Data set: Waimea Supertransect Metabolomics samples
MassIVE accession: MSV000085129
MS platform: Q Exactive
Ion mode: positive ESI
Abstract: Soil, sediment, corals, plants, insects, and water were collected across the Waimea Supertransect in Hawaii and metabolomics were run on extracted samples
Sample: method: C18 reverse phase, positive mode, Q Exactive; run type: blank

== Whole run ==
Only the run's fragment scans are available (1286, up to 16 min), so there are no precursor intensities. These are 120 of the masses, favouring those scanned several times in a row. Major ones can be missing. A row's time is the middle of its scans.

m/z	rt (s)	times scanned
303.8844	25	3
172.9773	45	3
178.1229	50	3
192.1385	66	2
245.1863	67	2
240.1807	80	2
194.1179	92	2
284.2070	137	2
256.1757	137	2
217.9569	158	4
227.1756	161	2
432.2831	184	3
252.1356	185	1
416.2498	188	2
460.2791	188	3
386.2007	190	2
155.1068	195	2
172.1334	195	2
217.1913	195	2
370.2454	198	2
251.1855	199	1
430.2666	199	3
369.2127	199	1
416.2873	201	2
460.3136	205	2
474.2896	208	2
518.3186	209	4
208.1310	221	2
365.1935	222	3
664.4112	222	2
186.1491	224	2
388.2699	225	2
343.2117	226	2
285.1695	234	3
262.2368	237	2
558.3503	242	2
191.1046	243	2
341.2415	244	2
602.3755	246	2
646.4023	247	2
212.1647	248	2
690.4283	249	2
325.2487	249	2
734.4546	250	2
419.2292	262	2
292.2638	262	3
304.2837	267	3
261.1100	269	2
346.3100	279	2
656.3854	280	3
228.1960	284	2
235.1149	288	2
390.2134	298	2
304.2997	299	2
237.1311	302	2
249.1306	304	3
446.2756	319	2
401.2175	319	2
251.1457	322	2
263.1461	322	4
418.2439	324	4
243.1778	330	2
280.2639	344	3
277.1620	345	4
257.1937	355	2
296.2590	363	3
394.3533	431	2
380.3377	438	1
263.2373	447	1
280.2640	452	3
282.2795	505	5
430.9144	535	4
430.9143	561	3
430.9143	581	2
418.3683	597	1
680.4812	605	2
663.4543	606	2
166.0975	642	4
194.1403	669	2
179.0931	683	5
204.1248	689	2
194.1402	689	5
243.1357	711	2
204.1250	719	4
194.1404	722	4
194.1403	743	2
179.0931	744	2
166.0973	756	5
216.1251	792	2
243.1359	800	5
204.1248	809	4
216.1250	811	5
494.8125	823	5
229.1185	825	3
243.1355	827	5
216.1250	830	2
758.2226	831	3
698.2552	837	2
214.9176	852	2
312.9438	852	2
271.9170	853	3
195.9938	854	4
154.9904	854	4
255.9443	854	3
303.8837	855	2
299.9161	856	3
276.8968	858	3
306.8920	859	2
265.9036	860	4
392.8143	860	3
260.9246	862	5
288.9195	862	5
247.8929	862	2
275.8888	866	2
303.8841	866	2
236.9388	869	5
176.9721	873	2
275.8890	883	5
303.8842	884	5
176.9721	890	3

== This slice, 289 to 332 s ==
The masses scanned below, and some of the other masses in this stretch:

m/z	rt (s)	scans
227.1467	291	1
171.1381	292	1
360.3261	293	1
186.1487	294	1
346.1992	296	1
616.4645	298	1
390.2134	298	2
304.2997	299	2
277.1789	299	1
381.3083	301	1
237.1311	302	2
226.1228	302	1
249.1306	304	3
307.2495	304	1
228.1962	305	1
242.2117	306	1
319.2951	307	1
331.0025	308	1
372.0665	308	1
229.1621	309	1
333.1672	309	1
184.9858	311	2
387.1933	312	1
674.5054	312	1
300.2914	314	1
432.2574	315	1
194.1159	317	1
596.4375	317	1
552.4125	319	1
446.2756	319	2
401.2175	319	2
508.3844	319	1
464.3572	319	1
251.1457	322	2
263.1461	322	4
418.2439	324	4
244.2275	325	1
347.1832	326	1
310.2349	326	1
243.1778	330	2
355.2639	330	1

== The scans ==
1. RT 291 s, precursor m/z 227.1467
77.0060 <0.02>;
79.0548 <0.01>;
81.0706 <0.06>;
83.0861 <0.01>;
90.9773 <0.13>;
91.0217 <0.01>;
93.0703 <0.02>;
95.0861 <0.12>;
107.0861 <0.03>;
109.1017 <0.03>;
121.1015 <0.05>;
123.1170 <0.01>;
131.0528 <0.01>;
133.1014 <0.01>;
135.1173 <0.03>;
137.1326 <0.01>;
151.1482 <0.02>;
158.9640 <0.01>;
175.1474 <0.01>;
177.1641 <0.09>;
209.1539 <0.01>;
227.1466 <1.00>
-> C13H23OS+; most likely C13H22OS as [M+H]+. No structure assigned.
Peak formulas, by exact mass: 227.1466 = C13H23OS+ precursor; 177.1641 = C13H21+ (loss of H2OS); 151.1482 = C11H19+ (loss of C2H4OS); 137.1326 = C10H17+ (loss of C3H6OS); 135.1173 = C10H15+ (loss of C3H8OS); 133.1014 = C10H13+; 131.0528 = C6H11OS+ (loss of C7H12); 123.1170 = C9H15+ (loss of C4H8OS); 121.1015 = C9H13+ (loss of C4H10OS); 109.1017 = C8H13+ (loss of C5H10OS); 107.0861 = C8H11+ (loss of C5H12OS); 95.0861 = C7H11+ (loss of C6H12OS); 93.0703 = C7H9+ (loss of C6H14OS); 91.0217 = C3H7OS+ (loss of C10H16); 83.0861 = C6H11+ (loss of C7H12OS); 81.0706 = C6H9+ (loss of C7H14OS); 79.0548 = C6H7+ (loss of C7H16OS); 77.0060 = C2H5OS+ (loss of C11H18)

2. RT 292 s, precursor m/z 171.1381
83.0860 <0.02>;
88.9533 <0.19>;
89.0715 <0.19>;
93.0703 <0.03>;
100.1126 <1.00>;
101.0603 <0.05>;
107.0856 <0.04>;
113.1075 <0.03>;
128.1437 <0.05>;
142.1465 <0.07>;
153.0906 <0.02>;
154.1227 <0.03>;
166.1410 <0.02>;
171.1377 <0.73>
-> C10H19O2+; most likely C10H18O2 as [M+H]+. No structure assigned. Some main peaks are unassigned, so the spectrum may be mixed.

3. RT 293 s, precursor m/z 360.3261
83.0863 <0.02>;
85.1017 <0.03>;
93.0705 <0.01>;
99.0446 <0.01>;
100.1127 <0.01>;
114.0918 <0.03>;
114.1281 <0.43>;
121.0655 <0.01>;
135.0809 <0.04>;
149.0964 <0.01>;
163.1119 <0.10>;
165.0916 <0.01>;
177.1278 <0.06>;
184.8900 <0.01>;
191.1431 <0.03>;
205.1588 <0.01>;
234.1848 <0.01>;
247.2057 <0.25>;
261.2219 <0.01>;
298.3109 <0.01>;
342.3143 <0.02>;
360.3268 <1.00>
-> C24H42NO+; most likely C24H41NO as [M+H]+. No structure assigned.
Peak formulas, by exact mass: 360.3268 = C24H42NO+ precursor; 191.1431 = C13H19O+ (loss of C11H23N); 177.1278 = C12H17O+ (loss of C12H25N); 163.1119 = C11H15O+ (loss of C13H27N); 135.0809 = C9H11O+; 114.1281 = C7H16N+; 114.0918 = C6H12NO+; 85.1017 = C6H13+; 83.0863 = C6H11+

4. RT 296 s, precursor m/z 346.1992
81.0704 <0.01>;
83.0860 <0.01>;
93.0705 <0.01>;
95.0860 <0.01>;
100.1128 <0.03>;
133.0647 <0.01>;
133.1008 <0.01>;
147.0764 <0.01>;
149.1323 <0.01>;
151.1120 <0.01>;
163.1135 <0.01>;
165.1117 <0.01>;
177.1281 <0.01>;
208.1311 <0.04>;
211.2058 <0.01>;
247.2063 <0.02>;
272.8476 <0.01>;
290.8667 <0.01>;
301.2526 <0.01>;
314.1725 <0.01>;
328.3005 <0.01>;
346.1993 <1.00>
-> Tentative composition C18H29NNaO4+.
Peak formulas, by exact mass: 346.1993 = C18H29NNaO4+ precursor; 247.2063 = C17H27O+ (loss of CH2NNaO3); 211.2058 = C14H27O+ (loss of C4H2NNaO3); 208.1311 = C10H19NNaO2+ (loss of C8H10O2); 177.1281 = C12H17O+ (loss of C6H12NNaO3); 151.1120 = C10H15O+ (loss of C8H14NNaO3); 149.1323 = C11H17+ (loss of C7H12NNaO4); 133.1008 = C10H13+; 133.0647 = C9H9O+; 100.1128 = C6H14N+; 95.0860 = C7H11+; 93.0705 = C7H9+; 83.0860 = C6H11+; 81.0704 = C6H9+

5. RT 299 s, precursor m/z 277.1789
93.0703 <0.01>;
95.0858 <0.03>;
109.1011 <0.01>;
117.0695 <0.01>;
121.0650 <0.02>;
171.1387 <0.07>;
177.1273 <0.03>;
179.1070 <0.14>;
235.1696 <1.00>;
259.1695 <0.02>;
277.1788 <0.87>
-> Precursor loses C2H2O to 235.1696. Low-mass fragments fit 171.1387 C10H19O2+. No confident formula. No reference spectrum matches.

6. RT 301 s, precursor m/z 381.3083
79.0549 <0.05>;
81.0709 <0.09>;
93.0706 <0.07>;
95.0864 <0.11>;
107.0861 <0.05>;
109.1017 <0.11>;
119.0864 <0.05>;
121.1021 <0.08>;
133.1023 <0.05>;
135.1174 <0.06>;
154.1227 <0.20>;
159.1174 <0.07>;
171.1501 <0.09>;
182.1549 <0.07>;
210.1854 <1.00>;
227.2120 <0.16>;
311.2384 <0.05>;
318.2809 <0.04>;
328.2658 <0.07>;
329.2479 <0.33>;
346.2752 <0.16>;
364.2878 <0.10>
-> Low-mass fragments fit 171.1501 C9H19N2O+, 159.1174 C12H15+, 135.1174 C10H15+, 121.1021 C9H13+, 119.0864 C9H11+, 109.1017 C8H13+, 107.0861 C8H11+, 95.0864 C7H11+, 93.0706 C7H9+, 81.0709 C6H9+. No confident formula. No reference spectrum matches.

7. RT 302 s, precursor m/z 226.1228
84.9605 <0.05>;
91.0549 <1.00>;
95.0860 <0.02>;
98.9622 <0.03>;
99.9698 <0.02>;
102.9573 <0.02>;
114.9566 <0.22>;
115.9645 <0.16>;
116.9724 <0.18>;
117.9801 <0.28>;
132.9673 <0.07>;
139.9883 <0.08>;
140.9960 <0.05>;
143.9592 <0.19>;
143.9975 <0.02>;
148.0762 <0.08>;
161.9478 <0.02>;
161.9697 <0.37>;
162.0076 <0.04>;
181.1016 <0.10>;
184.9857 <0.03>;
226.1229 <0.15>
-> Ion formula C15H16NO+; adduct and structure open. Some main peaks are unassigned, so the spectrum may be mixed.

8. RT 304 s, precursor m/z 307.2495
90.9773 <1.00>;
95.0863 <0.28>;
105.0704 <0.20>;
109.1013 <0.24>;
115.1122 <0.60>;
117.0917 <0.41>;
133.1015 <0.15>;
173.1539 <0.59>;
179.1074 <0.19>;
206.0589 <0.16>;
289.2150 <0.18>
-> C16H35O5+; most likely C16H34O5 as [M+H]+. No structure assigned. A better scan would help confirm this.
Peak formulas, by exact mass: 173.1539 = C10H21O2+ (loss of C6H14O3); 133.1015 = C10H13+; 117.0917 = C6H13O2+ (loss of C10H22O3); 115.1122 = C7H15O+ (loss of C9H20O4); 109.1013 = C8H13+; 105.0704 = C8H9+; 95.0863 = C7H11+
Candidates for C16H34O5 [M+H]+, with the chance of each: 0.08 CCCCOCC(C)OCC(C)OCC(C)OCC(C)O; 0.03 2-[2-[2-(2-butoxypropoxy)propoxy]propoxy]propan-1-ol, CCCCOC(C)COC(C)COC(C)COC(C)CO; 0.89 not listed

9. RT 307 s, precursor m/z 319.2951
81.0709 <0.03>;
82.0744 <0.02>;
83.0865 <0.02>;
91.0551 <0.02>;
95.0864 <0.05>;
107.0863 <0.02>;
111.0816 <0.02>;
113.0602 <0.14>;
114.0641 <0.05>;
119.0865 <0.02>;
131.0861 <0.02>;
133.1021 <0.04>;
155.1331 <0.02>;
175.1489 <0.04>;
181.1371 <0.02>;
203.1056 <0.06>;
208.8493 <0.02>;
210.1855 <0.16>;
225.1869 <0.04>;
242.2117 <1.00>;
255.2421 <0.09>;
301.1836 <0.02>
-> Low-mass fragments fit 113.0602 C6H9O2+, 95.0864 C7H11+. No confident formula. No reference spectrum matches.

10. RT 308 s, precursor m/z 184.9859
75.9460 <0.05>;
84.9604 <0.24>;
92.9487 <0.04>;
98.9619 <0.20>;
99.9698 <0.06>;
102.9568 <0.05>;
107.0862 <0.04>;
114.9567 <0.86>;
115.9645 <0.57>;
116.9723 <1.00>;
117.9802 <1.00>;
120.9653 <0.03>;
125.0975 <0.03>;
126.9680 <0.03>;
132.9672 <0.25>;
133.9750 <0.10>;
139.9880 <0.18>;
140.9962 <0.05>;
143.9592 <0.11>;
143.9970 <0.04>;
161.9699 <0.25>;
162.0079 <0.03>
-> Likely inorganic or metal-containing ion.

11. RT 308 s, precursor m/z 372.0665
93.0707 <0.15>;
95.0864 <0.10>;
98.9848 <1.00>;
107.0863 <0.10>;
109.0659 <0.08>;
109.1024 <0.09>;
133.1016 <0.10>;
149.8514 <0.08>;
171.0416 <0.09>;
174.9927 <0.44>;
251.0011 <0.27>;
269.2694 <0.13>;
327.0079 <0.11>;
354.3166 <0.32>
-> Tentative composition C11H26Cl3NO4P+.

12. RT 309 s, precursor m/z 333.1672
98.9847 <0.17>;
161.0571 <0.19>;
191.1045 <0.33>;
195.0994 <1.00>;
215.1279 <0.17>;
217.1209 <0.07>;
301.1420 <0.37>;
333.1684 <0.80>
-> C17H26NaO5+; most likely C17H26O5 as [M+Na]+. No structure assigned.
Peak formulas, by exact mass: 333.1684 = C17H26NaO5+ precursor; 301.1420 = C16H22NaO4+ (loss of CH4O); 217.1209 = C12H18NaO2+ (loss of C5H8O3); 215.1279 = C11H19O4+ (loss of C6H7NaO); 195.0994 = C9H16NaO3+ (loss of C8H10O2); 191.1045 = C10H16NaO2+ (loss of C7H10O3); 161.0571 = C8H10NaO2+ (loss of C9H16O3)

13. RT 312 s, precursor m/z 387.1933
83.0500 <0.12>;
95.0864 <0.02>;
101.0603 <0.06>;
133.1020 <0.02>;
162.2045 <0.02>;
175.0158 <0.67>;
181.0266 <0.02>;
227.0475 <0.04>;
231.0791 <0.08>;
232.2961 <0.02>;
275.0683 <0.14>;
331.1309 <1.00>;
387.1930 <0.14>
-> Tentative composition C21H27N2O5+.
Peak formulas, by exact mass: 387.1930 = C21H27N2O5+ precursor; 331.1309 = C17H19N2O5+ (loss of C4H8); 275.0683 = C13H11N2O5+ (loss of C8H16); 101.0603 = C5H9O2+; 83.0500 = C5H7O+

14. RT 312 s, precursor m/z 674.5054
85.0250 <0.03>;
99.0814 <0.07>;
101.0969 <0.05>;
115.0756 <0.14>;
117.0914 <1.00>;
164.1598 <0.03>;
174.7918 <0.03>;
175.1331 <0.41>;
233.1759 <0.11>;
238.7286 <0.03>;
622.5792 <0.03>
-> Likely PPG (11), CC(O)COC(C)COC(C)COC(C)COC(C)COC(C)COC(C)COC(C)COC(C)COC(C)COC(C)CO (C33H68O12, [M+NH4]+).
Peak formulas, by exact mass: 233.1759 = C12H25O4+; 175.1331 = C9H19O3+; 117.0914 = C6H13O2+; 115.0756 = C6H11O2+; 101.0969 = C6H13O+; 99.0814 = C6H11O+
Candidates for C33H68O12 [M+NH4]+, with the chance of each: 0.71 PPG (11), CC(O)COC(C)COC(C)COC(C)COC(C)COC(C)COC(C)COC(C)COC(C)COC(C)COC(C)CO; 0.29 not listed

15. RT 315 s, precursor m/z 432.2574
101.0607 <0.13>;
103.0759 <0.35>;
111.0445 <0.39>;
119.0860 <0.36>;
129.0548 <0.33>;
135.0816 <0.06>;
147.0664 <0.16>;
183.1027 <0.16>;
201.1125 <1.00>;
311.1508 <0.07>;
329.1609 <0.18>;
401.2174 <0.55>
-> Tentative composition C21H38NO8+.
Peak formulas, by exact mass: 401.2174 = C20H33O8+ (loss of CH5N); 329.1609 = C16H25O7+ (loss of C5H13NO); 201.1125 = C10H17O4+; 183.1027 = C10H15O3+; 147.0664 = C6H11O4+; 135.0816 = C9H11O+; 129.0548 = C6H9O3+; 119.0860 = C9H11+; 111.0445 = C6H7O2+; 103.0759 = C5H11O2+; 101.0607 = C5H9O2+

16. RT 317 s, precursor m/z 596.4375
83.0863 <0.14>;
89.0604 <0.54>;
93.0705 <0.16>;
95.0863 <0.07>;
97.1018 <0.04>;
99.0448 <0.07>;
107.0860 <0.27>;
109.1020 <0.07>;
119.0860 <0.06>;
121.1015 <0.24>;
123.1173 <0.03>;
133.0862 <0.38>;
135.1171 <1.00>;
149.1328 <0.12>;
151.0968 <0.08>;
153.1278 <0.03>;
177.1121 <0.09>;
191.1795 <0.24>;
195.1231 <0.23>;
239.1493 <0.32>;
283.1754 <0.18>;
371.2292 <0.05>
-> Tentative composition C30H62NO10+.
Peak formulas, by exact mass: 371.2292 = C16H35O9+; 283.1754 = C12H27O7+; 239.1493 = C10H23O6+; 195.1231 = C8H19O5+; 191.1795 = C14H23+; 177.1121 = C8H17O4+; 151.0968 = C6H15O4+; 149.1328 = C11H17+; 135.1171 = C10H15+; 133.0862 = C6H13O3+; 121.1015 = C9H13+; 119.0860 = C9H11+; 109.1020 = C8H13+; 107.0860 = C8H11+; 99.0448 = C5H7O2+; 95.0863 = C7H11+; 93.0705 = C7H9+; 89.0604 = C4H9O2+; 83.0863 = C6H11+

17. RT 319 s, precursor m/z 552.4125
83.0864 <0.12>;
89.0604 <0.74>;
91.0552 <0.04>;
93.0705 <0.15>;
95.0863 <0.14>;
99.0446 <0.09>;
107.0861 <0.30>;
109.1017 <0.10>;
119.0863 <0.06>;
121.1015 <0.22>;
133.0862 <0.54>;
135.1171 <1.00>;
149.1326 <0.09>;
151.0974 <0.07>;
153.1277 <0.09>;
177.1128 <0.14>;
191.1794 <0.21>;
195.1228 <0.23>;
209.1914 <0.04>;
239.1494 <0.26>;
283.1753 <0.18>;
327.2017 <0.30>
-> Tentative composition C28H58NO9+.
Peak formulas, by exact mass: 327.2017 = C14H31O8+; 283.1753 = C12H27O7+; 239.1494 = C10H23O6+; 209.1914 = C14H25O+; 195.1228 = C8H19O5+; 191.1794 = C14H23+; 177.1128 = C8H17O4+; 153.1277 = C10H17O+; 151.0974 = C6H15O4+; 149.1326 = C11H17+; 135.1171 = C10H15+; 133.0862 = C6H13O3+; 121.1015 = C9H13+; 119.0863 = C9H11+; 109.1017 = C8H13+; 107.0861 = C8H11+; 99.0446 = C5H7O2+; 95.0863 = C7H11+; 93.0705 = C7H9+; 89.0604 = C4H9O2+; 83.0864 = C6H11+

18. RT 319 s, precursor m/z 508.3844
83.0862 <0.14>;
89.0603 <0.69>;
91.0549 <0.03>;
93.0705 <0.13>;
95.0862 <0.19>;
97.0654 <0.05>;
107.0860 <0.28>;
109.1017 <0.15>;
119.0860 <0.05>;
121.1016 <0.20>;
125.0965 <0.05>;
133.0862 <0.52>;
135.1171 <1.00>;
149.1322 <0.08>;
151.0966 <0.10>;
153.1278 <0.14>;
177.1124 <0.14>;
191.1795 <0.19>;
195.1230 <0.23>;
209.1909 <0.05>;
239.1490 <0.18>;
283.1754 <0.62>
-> C26H54NO8+; most likely C26H50O8 as [M+NH4]+. No structure assigned.
Peak formulas, by exact mass: 283.1754 = C12H27O7+; 209.1909 = C14H25O+; 195.1230 = C8H19O5+; 191.1795 = C14H23+; 177.1124 = C8H17O4+; 153.1278 = C10H17O+; 151.0966 = C6H15O4+; 149.1322 = C11H17+; 135.1171 = C10H15+; 133.0862 = C6H13O3+; 125.0965 = C8H13O+; 121.1016 = C9H13+; 119.0860 = C9H11+; 109.1017 = C8H13+; 107.0860 = C8H11+; 97.0654 = C6H9O+; 95.0862 = C7H11+; 93.0705 = C7H9+; 89.0603 = C4H9O2+; 83.0862 = C6H11+

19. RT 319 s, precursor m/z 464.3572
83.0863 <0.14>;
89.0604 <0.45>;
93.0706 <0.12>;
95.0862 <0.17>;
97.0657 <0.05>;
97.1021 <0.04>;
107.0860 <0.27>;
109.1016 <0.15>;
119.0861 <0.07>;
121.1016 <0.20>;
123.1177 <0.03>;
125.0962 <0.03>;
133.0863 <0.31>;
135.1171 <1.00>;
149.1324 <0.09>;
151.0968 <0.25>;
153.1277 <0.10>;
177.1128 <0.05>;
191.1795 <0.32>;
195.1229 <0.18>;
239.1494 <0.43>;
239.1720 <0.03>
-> Low-mass fragments fit 135.1171 C10H15+, 133.0863 C6H13O3+, 121.1016 C9H13+, 119.0861 C9H11+, 109.1016 C8H13+, 107.0860 C8H11+, 97.0657 C6H9O+, 95.0862 C7H11+, 93.0706 C7H9+, 89.0604 C4H9O2+, 83.0863 C6H11+. Possible markers: 133.0863 (polyethylene glycol unit), 89.0604 (polyethylene glycol unit). Candidate ion formulas, none certain: C24H50NO7+ 0.29. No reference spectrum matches.

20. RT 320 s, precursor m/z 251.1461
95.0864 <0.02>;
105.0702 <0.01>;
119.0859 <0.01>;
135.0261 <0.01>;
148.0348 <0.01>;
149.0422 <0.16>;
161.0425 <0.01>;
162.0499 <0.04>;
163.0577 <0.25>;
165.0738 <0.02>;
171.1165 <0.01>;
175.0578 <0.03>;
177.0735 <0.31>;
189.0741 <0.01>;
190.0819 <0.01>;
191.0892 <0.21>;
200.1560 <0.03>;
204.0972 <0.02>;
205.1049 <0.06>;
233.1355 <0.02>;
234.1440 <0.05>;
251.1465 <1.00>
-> C15H23OS+; most likely C15H22OS as [M+H]+. No structure assigned.
Peak formulas, by exact mass: 251.1465 = C15H23OS+ precursor; 234.1440 = C15H22S+•; 205.1049 = C13H17S+ (loss of C2H6O); 191.0892 = C12H15S+ (loss of C3H8O); 177.0735 = C11H13S+ (loss of C4H10O); 165.0738 = C10H13S+ (loss of C5H10O); 163.0577 = C10H11S+ (loss of C5H12O); 162.0499 = C10H10S+•; 149.0422 = C9H9S+ (loss of C6H14O); 95.0864 = C7H11+ (loss of C8H12OS)

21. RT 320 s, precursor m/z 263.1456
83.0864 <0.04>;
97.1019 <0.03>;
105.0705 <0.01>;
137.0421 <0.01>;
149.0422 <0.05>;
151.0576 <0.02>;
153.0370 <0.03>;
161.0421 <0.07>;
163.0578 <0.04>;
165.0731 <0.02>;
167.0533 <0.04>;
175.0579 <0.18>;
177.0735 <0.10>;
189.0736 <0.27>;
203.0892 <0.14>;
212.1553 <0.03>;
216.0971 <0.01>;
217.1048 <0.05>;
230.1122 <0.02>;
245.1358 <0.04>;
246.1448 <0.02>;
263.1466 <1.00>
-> C16H23OS+; most likely C16H22OS as [M+H]+. No structure assigned.
Peak formulas, by exact mass: 263.1466 = C16H23OS+ precursor; 217.1048 = C14H17S+ (loss of C2H6O); 203.0892 = C13H15S+ (loss of C3H8O); 189.0736 = C12H13S+ (loss of C4H10O); 177.0735 = C11H13S+ (loss of C5H10O); 175.0579 = C11H11S+ (loss of C5H12O); 167.0533 = C9H11OS+ (loss of C7H12); 165.0731 = C10H13S+ (loss of C6H10O); 163.0578 = C10H11S+ (loss of C6H12O); 161.0421 = C10H9S+ (loss of C6H14O); 153.0370 = C8H9OS+ (loss of C8H14); 151.0576 = C9H11S+ (loss of C7H12O); 149.0422 = C9H9S+ (loss of C7H14O); 137.0421 = C8H9S+ (loss of C8H14O); 105.0705 = C8H9+ (loss of C8H14OS); 97.1019 = C7H13+ (loss of C9H10OS); 83.0864 = C6H11+ (loss of C10H12OS)
Candidates for C16H22OS [M+H]+, with the chance of each: 0.11 CC1(C)CCCC2(C)c3ccccc3S(=O)CC12 (in silico); 0.89 not listed

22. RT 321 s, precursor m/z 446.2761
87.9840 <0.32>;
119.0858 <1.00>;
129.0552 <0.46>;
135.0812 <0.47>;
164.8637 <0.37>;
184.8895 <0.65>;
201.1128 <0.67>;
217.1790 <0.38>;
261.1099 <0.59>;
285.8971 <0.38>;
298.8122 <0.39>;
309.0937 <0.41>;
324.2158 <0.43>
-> Tentative composition C22H40NO8+. A better scan would help confirm this.

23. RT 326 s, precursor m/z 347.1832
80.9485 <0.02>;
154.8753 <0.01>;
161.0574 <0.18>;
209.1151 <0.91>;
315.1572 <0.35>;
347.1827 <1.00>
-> C18H28NaO5+; most likely C18H28O5 as [M+Na]+. No structure assigned. A better scan would help confirm this.
Peak formulas, by exact mass: 347.1827 = C18H28NaO5+ precursor; 315.1572 = C17H24NaO4+ (loss of CH4O); 209.1151 = C10H18NaO3+ (loss of C8H10O2); 161.0574 = C8H10NaO2+ (loss of C10H18O3)

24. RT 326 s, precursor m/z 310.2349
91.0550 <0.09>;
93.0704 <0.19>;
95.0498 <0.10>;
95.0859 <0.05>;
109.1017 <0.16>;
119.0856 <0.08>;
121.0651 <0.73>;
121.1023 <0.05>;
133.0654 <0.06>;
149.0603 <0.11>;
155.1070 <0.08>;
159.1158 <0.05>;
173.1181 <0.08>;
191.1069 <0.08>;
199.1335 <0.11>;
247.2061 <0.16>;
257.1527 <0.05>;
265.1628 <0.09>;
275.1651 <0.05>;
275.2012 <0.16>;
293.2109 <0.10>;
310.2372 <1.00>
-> Tentative composition C16H33NNaO3+. Another ion of the same compound would help confirm this.
Peak formulas, by exact mass: 310.2372 = C16H33NNaO3+ precursor; 293.2109 = C16H30NaO3+ (loss of NH3); 199.1335 = C11H19O3+; 173.1181 = C9H17O3+ (loss of C7H16NNa); 155.1070 = C9H15O2+; 121.1023 = C9H13+; 121.0651 = C8H9O+; 119.0856 = C9H11+; 109.1017 = C8H13+; 95.0859 = C7H11+; 95.0498 = C6H7O+; 93.0704 = C7H9+; 91.0550 = C7H7+

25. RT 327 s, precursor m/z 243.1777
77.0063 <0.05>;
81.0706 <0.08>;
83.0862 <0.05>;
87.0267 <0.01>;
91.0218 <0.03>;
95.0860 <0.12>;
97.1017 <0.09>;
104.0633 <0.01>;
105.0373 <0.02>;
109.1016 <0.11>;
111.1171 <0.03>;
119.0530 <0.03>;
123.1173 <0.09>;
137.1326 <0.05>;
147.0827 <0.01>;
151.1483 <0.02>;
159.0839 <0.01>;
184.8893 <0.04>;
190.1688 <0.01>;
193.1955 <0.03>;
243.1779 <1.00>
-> C14H27OS+; most likely C14H26OS as [M+H]+. No structure assigned.
Peak formulas, by exact mass: 243.1779 = C14H27OS+ precursor; 193.1955 = C14H25+ (loss of H2OS); 159.0839 = C8H15OS+ (loss of C6H12); 151.1483 = C11H19+ (loss of C3H8OS); 137.1326 = C10H17+ (loss of C4H10OS); 123.1173 = C9H15+ (loss of C5H12OS); 119.0530 = C5H11OS+ (loss of C9H16); 111.1171 = C8H15+ (loss of C6H12OS); 109.1016 = C8H13+ (loss of C6H14OS); 105.0373 = C4H9OS+ (loss of C10H18); 97.1017 = C7H13+ (loss of C7H14OS); 95.0860 = C7H11+ (loss of C7H16OS); 91.0218 = C3H7OS+ (loss of C11H20); 87.0267 = C4H7S+ (loss of C10H20O); 83.0862 = C6H11+ (loss of C8H16OS); 81.0706 = C6H9+ (loss of C8H18OS); 77.0063 = C2H5OS+ (loss of C12H22)

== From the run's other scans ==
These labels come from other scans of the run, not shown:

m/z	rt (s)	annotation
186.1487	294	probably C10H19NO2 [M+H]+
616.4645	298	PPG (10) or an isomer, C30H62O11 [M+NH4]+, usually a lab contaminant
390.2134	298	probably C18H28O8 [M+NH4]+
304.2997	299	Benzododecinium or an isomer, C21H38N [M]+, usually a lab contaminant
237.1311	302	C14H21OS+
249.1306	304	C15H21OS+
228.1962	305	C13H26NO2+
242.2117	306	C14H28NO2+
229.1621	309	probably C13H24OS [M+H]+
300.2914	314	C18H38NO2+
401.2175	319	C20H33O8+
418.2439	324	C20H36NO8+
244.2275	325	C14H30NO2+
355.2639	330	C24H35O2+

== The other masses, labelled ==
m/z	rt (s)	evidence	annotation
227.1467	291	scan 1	probably C13H22OS [M+H]+
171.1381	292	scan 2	probably C10H18O2 [M+H]+ (the spectrum may be mixed)
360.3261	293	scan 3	probably C24H41NO [M+H]+
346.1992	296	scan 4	tentatively C18H29NNaO4+
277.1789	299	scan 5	unlabelled
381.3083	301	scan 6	unlabelled
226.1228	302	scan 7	probably C15H16NO+ (the spectrum may be mixed)
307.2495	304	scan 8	probably C16H34O5 [M+H]+
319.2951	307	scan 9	unlabelled
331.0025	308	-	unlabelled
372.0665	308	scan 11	tentatively C11H26Cl3NO4P+
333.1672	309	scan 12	probably C17H26O5 [M+Na]+
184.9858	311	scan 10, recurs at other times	probably an inorganic or metal-containing ion (perhaps background, or a peak's tail)
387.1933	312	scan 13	tentatively C21H27N2O5+
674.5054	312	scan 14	likely PPG (11), C33H68O12 [M+NH4]+, usually a lab contaminant
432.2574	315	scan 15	tentatively C21H38NO8+
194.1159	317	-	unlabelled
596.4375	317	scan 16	tentatively C30H62NO10+
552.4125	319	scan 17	tentatively C28H58NO9+
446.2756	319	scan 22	tentatively C22H40NO8+
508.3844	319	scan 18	probably C26H50O8 [M+NH4]+
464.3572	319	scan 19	unlabelled
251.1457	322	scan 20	probably C15H22OS [M+H]+
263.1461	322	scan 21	probably C16H22OS [M+H]+
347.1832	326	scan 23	probably C18H28O5 [M+Na]+
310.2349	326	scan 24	tentatively C16H33NNaO3+
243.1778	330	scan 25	probably C14H26OS [M+H]+